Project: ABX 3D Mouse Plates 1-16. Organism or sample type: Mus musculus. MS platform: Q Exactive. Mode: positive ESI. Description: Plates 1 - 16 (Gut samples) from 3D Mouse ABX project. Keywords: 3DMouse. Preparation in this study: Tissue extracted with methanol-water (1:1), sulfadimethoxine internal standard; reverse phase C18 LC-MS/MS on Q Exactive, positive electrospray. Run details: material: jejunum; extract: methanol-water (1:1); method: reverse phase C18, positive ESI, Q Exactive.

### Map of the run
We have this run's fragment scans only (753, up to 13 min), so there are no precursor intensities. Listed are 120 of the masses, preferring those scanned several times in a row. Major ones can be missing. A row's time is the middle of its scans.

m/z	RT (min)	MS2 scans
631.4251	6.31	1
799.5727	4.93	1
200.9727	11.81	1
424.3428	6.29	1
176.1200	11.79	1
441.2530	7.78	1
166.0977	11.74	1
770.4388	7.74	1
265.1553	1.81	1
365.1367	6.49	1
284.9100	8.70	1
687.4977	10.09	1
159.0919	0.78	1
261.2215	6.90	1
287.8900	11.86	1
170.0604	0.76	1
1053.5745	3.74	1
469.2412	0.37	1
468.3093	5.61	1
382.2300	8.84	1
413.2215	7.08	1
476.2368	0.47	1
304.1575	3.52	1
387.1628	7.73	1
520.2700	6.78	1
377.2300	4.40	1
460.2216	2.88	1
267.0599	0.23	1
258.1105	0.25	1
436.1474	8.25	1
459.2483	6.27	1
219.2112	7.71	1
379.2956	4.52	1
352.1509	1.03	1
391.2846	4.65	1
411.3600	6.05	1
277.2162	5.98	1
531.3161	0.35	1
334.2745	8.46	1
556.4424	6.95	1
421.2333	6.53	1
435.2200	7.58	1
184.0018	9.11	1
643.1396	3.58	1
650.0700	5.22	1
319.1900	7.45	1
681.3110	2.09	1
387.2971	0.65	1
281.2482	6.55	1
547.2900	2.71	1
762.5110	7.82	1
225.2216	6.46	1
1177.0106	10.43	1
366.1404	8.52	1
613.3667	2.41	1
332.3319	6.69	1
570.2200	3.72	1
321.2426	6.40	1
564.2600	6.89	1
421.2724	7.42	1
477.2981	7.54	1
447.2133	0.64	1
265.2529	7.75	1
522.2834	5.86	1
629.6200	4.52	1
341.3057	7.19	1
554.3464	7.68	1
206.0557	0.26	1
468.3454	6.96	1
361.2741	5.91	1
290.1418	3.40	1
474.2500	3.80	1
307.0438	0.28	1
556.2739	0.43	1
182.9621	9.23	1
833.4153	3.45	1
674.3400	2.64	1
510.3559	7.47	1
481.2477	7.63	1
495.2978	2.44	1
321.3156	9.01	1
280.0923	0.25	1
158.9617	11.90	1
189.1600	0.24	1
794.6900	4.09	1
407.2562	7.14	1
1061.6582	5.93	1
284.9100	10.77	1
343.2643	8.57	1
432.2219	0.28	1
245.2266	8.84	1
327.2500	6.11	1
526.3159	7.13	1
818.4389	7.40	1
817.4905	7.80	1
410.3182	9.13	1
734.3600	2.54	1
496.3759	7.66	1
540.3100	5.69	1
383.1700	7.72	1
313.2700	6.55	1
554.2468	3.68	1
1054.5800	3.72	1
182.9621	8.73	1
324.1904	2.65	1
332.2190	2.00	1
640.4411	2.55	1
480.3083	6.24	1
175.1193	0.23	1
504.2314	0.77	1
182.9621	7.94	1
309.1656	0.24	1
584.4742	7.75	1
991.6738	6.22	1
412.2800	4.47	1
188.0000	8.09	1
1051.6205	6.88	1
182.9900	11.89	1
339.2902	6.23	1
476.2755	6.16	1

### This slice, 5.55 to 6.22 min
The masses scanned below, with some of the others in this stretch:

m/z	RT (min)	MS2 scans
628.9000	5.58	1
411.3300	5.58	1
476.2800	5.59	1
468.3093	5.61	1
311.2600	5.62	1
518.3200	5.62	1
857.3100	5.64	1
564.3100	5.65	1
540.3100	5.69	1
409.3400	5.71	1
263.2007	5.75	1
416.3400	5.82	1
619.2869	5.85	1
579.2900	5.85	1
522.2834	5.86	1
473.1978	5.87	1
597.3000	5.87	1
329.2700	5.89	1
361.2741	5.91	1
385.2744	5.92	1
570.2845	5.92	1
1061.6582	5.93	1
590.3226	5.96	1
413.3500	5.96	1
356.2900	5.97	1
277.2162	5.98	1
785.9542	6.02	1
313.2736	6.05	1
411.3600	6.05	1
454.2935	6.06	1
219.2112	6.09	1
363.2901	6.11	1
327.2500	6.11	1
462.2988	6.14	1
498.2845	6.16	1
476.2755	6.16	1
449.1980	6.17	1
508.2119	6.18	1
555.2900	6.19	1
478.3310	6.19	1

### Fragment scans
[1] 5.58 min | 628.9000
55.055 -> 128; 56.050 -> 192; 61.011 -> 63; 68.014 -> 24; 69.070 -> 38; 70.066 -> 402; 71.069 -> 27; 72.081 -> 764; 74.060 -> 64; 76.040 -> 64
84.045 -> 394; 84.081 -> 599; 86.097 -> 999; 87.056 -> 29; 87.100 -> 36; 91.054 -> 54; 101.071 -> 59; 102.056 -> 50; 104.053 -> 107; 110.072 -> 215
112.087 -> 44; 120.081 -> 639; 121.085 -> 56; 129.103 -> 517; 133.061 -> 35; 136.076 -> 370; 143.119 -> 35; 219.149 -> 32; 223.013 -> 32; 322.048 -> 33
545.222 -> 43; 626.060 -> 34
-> By mass alone: 136.076 C8H10NO+, 129.103 C6H13N2O+, 120.081 C8H10N+, 110.072 C5H8N3+, 102.056 C4H8NO2+, 101.071 C4H9N2O+, 91.054 C7H7+, 86.097 C5H12N+, 84.081 C5H10N+, 84.045 C4H6NO+, 76.040 C2H6NO2+, 74.060 C3H8NO+, 72.081 C4H10N+, 70.066 C4H8N+, 56.050 C3H6N+, 55.055 C4H7+.

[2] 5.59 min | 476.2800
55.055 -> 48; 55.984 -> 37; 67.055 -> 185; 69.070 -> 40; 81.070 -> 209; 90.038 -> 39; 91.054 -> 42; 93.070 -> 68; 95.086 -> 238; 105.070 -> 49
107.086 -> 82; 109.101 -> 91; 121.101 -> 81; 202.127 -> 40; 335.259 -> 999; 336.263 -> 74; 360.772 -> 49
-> Fragments are those of a lysophosphatidylethanolamine. Mass fits LPE 18:3, C23H42NO7P, as [M+H]+.
Peaks: 335.259 = C21H35O3+; 121.101 = C9H13+; 109.101 = C8H13+; 107.086 = C8H11+; 105.070 = C8H9+; 95.086 = C7H11+; 93.070 = C7H9+; 91.054 = C7H7+; 81.070 = C6H9+; 69.070 = C5H9+; 67.055 = C5H7+; 55.055 = C4H7+

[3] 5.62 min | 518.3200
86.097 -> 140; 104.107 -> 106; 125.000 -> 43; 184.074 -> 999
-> The ion is C24H50NNaO7P+. Class: Glycerophospholipids. Another ion of the same compound would help confirm this.
Peaks: 104.107 = C5H14NO+; 86.097 = C5H12N+

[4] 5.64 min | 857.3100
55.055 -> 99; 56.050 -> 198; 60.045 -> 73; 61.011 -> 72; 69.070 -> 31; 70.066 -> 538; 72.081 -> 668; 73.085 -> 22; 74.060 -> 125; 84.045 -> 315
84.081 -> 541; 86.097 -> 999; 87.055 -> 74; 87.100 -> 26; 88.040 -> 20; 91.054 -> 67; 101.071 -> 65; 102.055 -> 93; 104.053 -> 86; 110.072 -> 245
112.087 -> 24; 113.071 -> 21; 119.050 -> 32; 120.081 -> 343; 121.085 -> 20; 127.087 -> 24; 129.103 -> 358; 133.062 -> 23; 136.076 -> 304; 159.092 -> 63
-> By mass alone: 159.092 C10H11N2+, 136.076 C8H10NO+, 129.103 C6H13N2O+, 120.081 C8H10N+, 110.072 C5H8N3+, 102.055 C4H8NO2+, 101.071 C4H9N2O+, 91.054 C7H7+, 87.055 C3H7N2O+, 86.097 C5H12N+, 84.081 C5H10N+, 84.045 C4H6NO+, 74.060 C3H8NO+, 72.081 C4H10N+, 70.066 C4H8N+, 60.045 C2H6NO+, 56.050 C3H6N+, 55.055 C4H7+.

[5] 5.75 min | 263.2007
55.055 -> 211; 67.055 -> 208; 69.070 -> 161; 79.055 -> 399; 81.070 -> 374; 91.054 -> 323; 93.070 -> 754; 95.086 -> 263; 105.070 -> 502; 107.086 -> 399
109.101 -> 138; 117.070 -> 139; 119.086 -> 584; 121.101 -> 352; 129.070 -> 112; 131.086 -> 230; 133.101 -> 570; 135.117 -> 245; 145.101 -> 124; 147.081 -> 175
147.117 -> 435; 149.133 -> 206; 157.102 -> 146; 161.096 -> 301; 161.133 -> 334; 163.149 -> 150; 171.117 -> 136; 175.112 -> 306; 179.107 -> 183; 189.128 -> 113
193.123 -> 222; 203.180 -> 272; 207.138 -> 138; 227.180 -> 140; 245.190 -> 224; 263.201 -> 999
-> The ion is C17H27O2+.
Peaks: 263.201 = precursor; 245.190 = C17H25O+; 227.180 = C17H23+; 207.138 = C13H19O2+; 203.180 = C15H23+; 193.123 = C12H17O2+; 189.128 = C13H17O+; 179.107 = C11H15O2+; 175.112 = C12H15O+; 163.149 = C12H19+; 161.133 = C12H17+; 161.096 = C11H13O+; 149.133 = C11H17+; 147.117 = C11H15+; 147.081 = C10H11O+; 145.101 = C11H13+; 135.117 = C10H15+; 133.101 = C10H13+; 131.086 = C10H11+; 129.070 = C10H9+; 121.101 = C9H13+; 119.086 = C9H11+; 117.070 = C9H9+; 109.101 = C8H13+; 107.086 = C8H11+; 105.070 = C8H9+; 95.086 = C7H11+; 93.070 = C7H9+; 91.054 = C7H7+; 81.070 = C6H9+; 79.055 = C6H7+; 69.070 = C5H9+; 67.055 = C5H7+; 55.055 = C4H7+

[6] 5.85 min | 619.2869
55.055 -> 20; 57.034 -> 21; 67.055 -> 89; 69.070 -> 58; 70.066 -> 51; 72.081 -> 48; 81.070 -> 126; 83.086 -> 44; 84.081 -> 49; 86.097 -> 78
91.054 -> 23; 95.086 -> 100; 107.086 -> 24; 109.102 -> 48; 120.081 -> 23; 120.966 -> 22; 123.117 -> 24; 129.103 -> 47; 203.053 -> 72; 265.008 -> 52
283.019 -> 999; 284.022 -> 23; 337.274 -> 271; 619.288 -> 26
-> Probably LPI 18:2, C27H49O12P, as [M+Na]+.
Peaks: 619.288 = precursor; 337.274 = C21H37O3+; 283.019 = C6H13NaO9P+; 265.008 = C6H11NaO8P+; 203.053 = C6H12NaO6+; 109.102 = C8H13+; 95.086 = C7H11+; 83.086 = C6H11+; 81.070 = C6H9+; 69.070 = C5H9+; 67.055 = C5H7+

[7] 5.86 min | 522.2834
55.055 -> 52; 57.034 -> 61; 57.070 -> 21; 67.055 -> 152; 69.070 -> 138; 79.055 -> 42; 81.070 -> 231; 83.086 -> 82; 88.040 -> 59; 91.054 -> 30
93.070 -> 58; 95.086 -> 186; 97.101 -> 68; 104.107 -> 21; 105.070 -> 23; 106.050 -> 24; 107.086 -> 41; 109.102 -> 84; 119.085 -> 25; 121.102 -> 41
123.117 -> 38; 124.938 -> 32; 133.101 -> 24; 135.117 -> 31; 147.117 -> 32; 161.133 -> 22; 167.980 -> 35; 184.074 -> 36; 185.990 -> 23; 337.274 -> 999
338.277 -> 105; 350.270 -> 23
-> The ion is C24H45NO9P+. Class: Glycerophospholipids.
Peaks: 337.274 = C21H37O3+; 121.102 = C9H13+; 109.102 = C8H13+; 107.086 = C8H11+; 97.101 = C7H13+; 95.086 = C7H11+; 93.070 = C7H9+; 88.040 = C3H6NO2+; 83.086 = C6H11+; 81.070 = C6H9+; 79.055 = C6H7+; 69.070 = C5H9+; 67.055 = C5H7+; 57.034 = C3H5O+; 55.055 = C4H7+

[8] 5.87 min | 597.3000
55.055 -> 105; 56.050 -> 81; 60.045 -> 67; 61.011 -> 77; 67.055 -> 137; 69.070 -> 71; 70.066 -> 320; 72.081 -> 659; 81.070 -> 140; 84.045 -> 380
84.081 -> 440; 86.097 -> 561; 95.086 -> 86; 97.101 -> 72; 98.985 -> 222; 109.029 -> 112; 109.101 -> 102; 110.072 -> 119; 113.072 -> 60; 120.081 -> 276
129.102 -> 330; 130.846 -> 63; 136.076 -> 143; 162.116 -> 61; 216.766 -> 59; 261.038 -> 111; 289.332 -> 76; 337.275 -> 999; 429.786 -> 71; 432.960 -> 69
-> By mass alone: 136.076 C8H10NO+, 129.102 C6H13N2O+, 120.081 C8H10N+, 113.072 C5H9N2O+, 110.072 C5H8N3+, 109.101 C8H13+, 109.029 C6H5O2+, 97.101 C7H13+, 95.086 C7H11+, 86.097 C5H12N+, 84.081 C5H10N+, 84.045 C4H6NO+, 81.070 C6H9+, 72.081 C4H10N+, 70.066 C4H8N+, 69.070 C5H9+, 67.055 C5H7+, 60.045 C2H6NO+, 56.050 C3H6N+, 55.055 C4H7+. Ranked ion formulas (unconfirmed): C33H45N2O6S+, score 0.10.

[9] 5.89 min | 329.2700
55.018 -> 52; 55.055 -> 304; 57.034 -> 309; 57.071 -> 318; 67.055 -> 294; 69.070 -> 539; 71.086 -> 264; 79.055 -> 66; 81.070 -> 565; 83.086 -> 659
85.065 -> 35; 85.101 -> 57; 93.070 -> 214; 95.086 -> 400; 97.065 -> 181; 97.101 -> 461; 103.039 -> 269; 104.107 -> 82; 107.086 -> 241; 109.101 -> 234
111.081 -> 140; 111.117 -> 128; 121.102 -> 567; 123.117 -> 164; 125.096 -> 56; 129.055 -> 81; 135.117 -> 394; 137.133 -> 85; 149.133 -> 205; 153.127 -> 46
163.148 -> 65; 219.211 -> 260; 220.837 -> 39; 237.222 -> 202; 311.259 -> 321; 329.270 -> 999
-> [M+H]+ of MG 16:1, C19H36O4.
Peaks: 329.270 = precursor; 311.259 = C19H35O3+; 237.222 = C16H29O+; 219.211 = C16H27+; 163.148 = C12H19+; 153.127 = C10H17O+; 149.133 = C11H17+; 137.133 = C10H17+; 135.117 = C10H15+; 129.055 = C6H9O3+; 125.096 = C8H13O+; 123.117 = C9H15+; 121.102 = C9H13+; 111.117 = C8H15+; 111.081 = C7H11O+; 109.101 = C8H13+; 107.086 = C8H11+; 103.039 = C4H7O3+; 97.101 = C7H13+; 97.065 = C6H9O+; 95.086 = C7H11+; 93.070 = C7H9+; 85.101 = C6H13+; 85.065 = C5H9O+; 83.086 = C6H11+; 81.070 = C6H9+; 79.055 = C6H7+; 71.086 = C5H11+; 69.070 = C5H9+; 67.055 = C5H7+; 57.071 = C4H9+; 57.034 = C3H5O+; 55.055 = C4H7+; 55.018 = C3H3O+

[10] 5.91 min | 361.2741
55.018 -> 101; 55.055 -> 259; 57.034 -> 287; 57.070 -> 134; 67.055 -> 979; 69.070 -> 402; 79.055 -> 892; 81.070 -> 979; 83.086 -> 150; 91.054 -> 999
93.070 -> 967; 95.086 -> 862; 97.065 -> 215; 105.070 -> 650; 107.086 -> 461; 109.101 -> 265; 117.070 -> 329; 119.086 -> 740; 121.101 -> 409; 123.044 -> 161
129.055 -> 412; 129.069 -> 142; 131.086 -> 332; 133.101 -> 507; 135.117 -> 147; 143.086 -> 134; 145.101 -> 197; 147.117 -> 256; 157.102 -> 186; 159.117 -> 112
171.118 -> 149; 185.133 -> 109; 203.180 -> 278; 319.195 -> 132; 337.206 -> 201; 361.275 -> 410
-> The ion is C23H37O3+.
Peaks: 361.275 = precursor; 203.180 = C15H23+; 185.133 = C14H17+; 171.118 = C13H15+; 159.117 = C12H15+; 157.102 = C12H13+; 147.117 = C11H15+; 145.101 = C11H13+; 143.086 = C11H11+; 135.117 = C10H15+; 133.101 = C10H13+; 131.086 = C10H11+; 129.069 = C10H9+; 129.055 = C6H9O3+; 123.044 = C7H7O2+; 121.101 = C9H13+; 119.086 = C9H11+; 117.070 = C9H9+; 109.101 = C8H13+; 107.086 = C8H11+; 105.070 = C8H9+; 97.065 = C6H9O+; 95.086 = C7H11+; 93.070 = C7H9+; 91.054 = C7H7+; 83.086 = C6H11+; 81.070 = C6H9+; 79.055 = C6H7+; 69.070 = C5H9+; 67.055 = C5H7+; 57.070 = C4H9+; 57.034 = C3H5O+; 55.055 = C4H7+; 55.018 = C3H3O+

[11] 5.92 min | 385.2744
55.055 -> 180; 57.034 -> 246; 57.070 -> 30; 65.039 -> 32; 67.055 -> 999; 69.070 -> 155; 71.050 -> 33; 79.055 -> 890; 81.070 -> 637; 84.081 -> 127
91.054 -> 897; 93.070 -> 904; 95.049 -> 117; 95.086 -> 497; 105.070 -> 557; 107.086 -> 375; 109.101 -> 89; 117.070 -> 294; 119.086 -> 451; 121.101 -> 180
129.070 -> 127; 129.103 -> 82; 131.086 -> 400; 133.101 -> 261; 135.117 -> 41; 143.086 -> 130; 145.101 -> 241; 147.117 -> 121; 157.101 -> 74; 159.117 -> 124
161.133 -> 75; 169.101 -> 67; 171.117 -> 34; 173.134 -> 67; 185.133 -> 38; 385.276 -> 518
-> Formula only (level 4): ion C25H37O3+; adduct uncertain.
Peaks: 385.276 = precursor; 173.134 = C13H17+; 169.101 = C13H13+; 161.133 = C12H17+; 159.117 = C12H15+; 157.101 = C12H13+; 147.117 = C11H15+; 145.101 = C11H13+; 143.086 = C11H11+; 135.117 = C10H15+; 133.101 = C10H13+; 131.086 = C10H11+; 129.070 = C10H9+; 121.101 = C9H13+; 119.086 = C9H11+; 117.070 = C9H9+; 109.101 = C8H13+; 107.086 = C8H11+; 105.070 = C8H9+; 95.086 = C7H11+; 95.049 = C6H7O+; 93.070 = C7H9+; 91.054 = C7H7+; 81.070 = C6H9+; 79.055 = C6H7+; 69.070 = C5H9+; 67.055 = C5H7+; 57.034 = C3H5O+; 55.055 = C4H7+

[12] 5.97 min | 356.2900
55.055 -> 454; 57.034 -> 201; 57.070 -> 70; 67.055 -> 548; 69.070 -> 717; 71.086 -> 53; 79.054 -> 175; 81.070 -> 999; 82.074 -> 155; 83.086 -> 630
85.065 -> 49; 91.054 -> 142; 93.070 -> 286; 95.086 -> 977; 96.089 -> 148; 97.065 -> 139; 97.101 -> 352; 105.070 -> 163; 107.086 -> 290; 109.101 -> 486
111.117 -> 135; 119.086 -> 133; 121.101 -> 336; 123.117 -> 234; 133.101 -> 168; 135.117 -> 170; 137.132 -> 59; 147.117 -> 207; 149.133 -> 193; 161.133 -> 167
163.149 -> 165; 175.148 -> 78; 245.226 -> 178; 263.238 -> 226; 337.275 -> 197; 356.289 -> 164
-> Ranked ion formulas (unconfirmed): C19H38N3O3+, score 0.64. Top candidate: [M+H]+ of C19H37N3O3. If C19H38N3O3+: assigned product ions: 263.238 C18H31O+, 245.226 C18H29+, 175.148 C13H19+, 163.149 C12H19+, 161.133 C12H17+, 149.133 C11H17+, 147.117 C11H15+, 137.132 C10H17+, 135.117 C10H15+, 133.101 C10H13+, 123.117 C9H15+, 121.101 C9H13+, 119.086 C9H11+, 111.117 C8H15+, 109.101 C8H13+, 107.086 C8H11+, 105.070 C8H9+, 97.101 C7H13+, 97.065 C6H9O+, 95.086 C7H11+, 93.070 C7H9+, 91.054 C7H7+, 85.065 C5H9O+, 83.086 C6H11+, 81.070 C6H9+, 79.054 C6H7+, 71.086 C5H11+, 69.070 C5H9+, 67.055 C5H7+, 57.070 C4H9+, 57.034 C3H5O+, 55.055 C4H7+.

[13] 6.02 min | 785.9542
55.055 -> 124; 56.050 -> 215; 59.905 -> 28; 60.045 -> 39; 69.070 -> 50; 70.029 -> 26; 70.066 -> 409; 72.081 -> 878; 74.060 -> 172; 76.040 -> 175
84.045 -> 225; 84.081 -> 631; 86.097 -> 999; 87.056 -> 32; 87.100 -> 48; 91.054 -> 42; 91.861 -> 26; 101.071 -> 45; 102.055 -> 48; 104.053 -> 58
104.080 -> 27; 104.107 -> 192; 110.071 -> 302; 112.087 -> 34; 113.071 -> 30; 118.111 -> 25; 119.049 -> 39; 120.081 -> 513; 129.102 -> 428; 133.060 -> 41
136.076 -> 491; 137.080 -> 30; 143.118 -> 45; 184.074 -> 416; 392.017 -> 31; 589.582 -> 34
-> By mass alone: 136.076 C8H10NO+, 129.102 C6H13N2O+, 120.081 C8H10N+, 110.071 C5H8N3+, 104.107 C5H14NO+, 86.097 C5H12N+, 84.081 C5H10N+, 84.045 C4H6NO+, 76.040 C2H6NO2+, 74.060 C3H8NO+, 72.081 C4H10N+, 70.066 C4H8N+, 69.070 C5H9+, 56.050 C3H6N+, 55.055 C4H7+.

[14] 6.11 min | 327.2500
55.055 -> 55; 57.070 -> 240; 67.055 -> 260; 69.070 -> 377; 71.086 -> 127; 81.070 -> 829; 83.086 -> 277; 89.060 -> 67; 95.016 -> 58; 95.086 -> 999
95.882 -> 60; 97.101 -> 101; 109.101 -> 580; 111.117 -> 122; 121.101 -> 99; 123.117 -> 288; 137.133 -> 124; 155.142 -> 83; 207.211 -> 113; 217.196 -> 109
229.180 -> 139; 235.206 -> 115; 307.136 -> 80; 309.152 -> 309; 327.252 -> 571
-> By mass alone: 123.117 C9H15+, 121.101 C9H13+, 111.117 C8H15+, 109.101 C8H13+, 97.101 C7H13+, 95.086 C7H11+, 89.060 C4H9O2+, 83.086 C6H11+, 81.070 C6H9+, 71.086 C5H11+, 69.070 C5H9+, 67.055 C5H7+, 57.070 C4H9+, 55.055 C4H7+.

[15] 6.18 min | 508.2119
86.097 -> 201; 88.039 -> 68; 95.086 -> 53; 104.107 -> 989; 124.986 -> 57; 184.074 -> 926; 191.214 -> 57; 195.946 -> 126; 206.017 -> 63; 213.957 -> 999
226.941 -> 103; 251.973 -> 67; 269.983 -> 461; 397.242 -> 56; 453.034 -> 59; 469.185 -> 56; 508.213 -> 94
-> By mass alone: 104.107 C5H14NO+, 95.086 C7H11+, 88.039 C3H6NO2+, 86.097 C5H12N+. Ranked ion formulas (unconfirmed): C18H35N3NaO12+, score 0.34.

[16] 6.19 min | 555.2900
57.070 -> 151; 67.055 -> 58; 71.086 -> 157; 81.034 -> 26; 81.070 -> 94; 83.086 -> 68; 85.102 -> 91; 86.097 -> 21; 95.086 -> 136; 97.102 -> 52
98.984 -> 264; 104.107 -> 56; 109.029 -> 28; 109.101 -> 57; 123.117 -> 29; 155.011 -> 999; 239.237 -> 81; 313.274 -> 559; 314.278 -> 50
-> A weak lead: LPI 16:0, C25H49O12P, [M+H-H2O]+.
Peaks: 313.274 = C19H37O3+; 239.237 = C16H31O+; 155.011 = C3H8O5P+; 109.101 = C8H13+; 98.984 = H4O4P+; 97.102 = C7H13+; 95.086 = C7H11+; 85.102 = C6H13+; 83.086 = C6H11+; 81.070 = C6H9+; 71.086 = C5H11+; 67.055 = C5H7+; 57.070 = C4H9+

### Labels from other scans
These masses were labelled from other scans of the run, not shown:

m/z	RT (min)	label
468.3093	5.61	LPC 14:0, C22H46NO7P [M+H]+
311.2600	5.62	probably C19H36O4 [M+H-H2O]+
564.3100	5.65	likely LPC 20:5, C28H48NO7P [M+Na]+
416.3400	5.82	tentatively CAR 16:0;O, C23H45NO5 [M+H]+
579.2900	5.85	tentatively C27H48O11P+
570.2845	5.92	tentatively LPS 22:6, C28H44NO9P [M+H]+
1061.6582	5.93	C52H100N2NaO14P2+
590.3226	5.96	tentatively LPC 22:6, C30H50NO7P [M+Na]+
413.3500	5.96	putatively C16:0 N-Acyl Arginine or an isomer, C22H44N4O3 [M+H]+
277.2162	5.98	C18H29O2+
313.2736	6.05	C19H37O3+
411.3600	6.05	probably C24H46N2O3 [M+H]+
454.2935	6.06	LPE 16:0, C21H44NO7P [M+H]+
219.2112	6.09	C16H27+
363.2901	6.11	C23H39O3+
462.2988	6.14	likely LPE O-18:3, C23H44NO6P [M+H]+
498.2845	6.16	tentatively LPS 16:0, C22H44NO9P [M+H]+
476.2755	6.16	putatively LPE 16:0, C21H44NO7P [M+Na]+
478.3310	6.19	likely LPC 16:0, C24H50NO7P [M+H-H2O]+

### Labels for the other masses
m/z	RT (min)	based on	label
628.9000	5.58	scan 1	unlabelled
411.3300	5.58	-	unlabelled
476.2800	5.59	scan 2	LPE 18:3, C23H42NO7P [M+H]+
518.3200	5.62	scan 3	probably C24H50NNaO7P+
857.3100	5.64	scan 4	unlabelled
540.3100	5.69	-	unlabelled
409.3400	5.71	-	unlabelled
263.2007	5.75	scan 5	C17H27O2+
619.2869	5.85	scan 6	likely LPI 18:2, C27H49O12P [M+Na]+
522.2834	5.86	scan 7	C24H45NO9P+
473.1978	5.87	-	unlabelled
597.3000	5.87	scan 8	unlabelled
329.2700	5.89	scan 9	MG 16:1, C19H36O4 [M+H]+
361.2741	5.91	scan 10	C23H37O3+
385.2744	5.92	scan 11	C25H37O3+
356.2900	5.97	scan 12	unlabelled
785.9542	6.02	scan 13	unlabelled
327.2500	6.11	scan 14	unlabelled
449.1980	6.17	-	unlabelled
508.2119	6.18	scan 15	unlabelled
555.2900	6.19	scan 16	tentatively LPI 16:0, C25H49O12P [M+H-H2O]+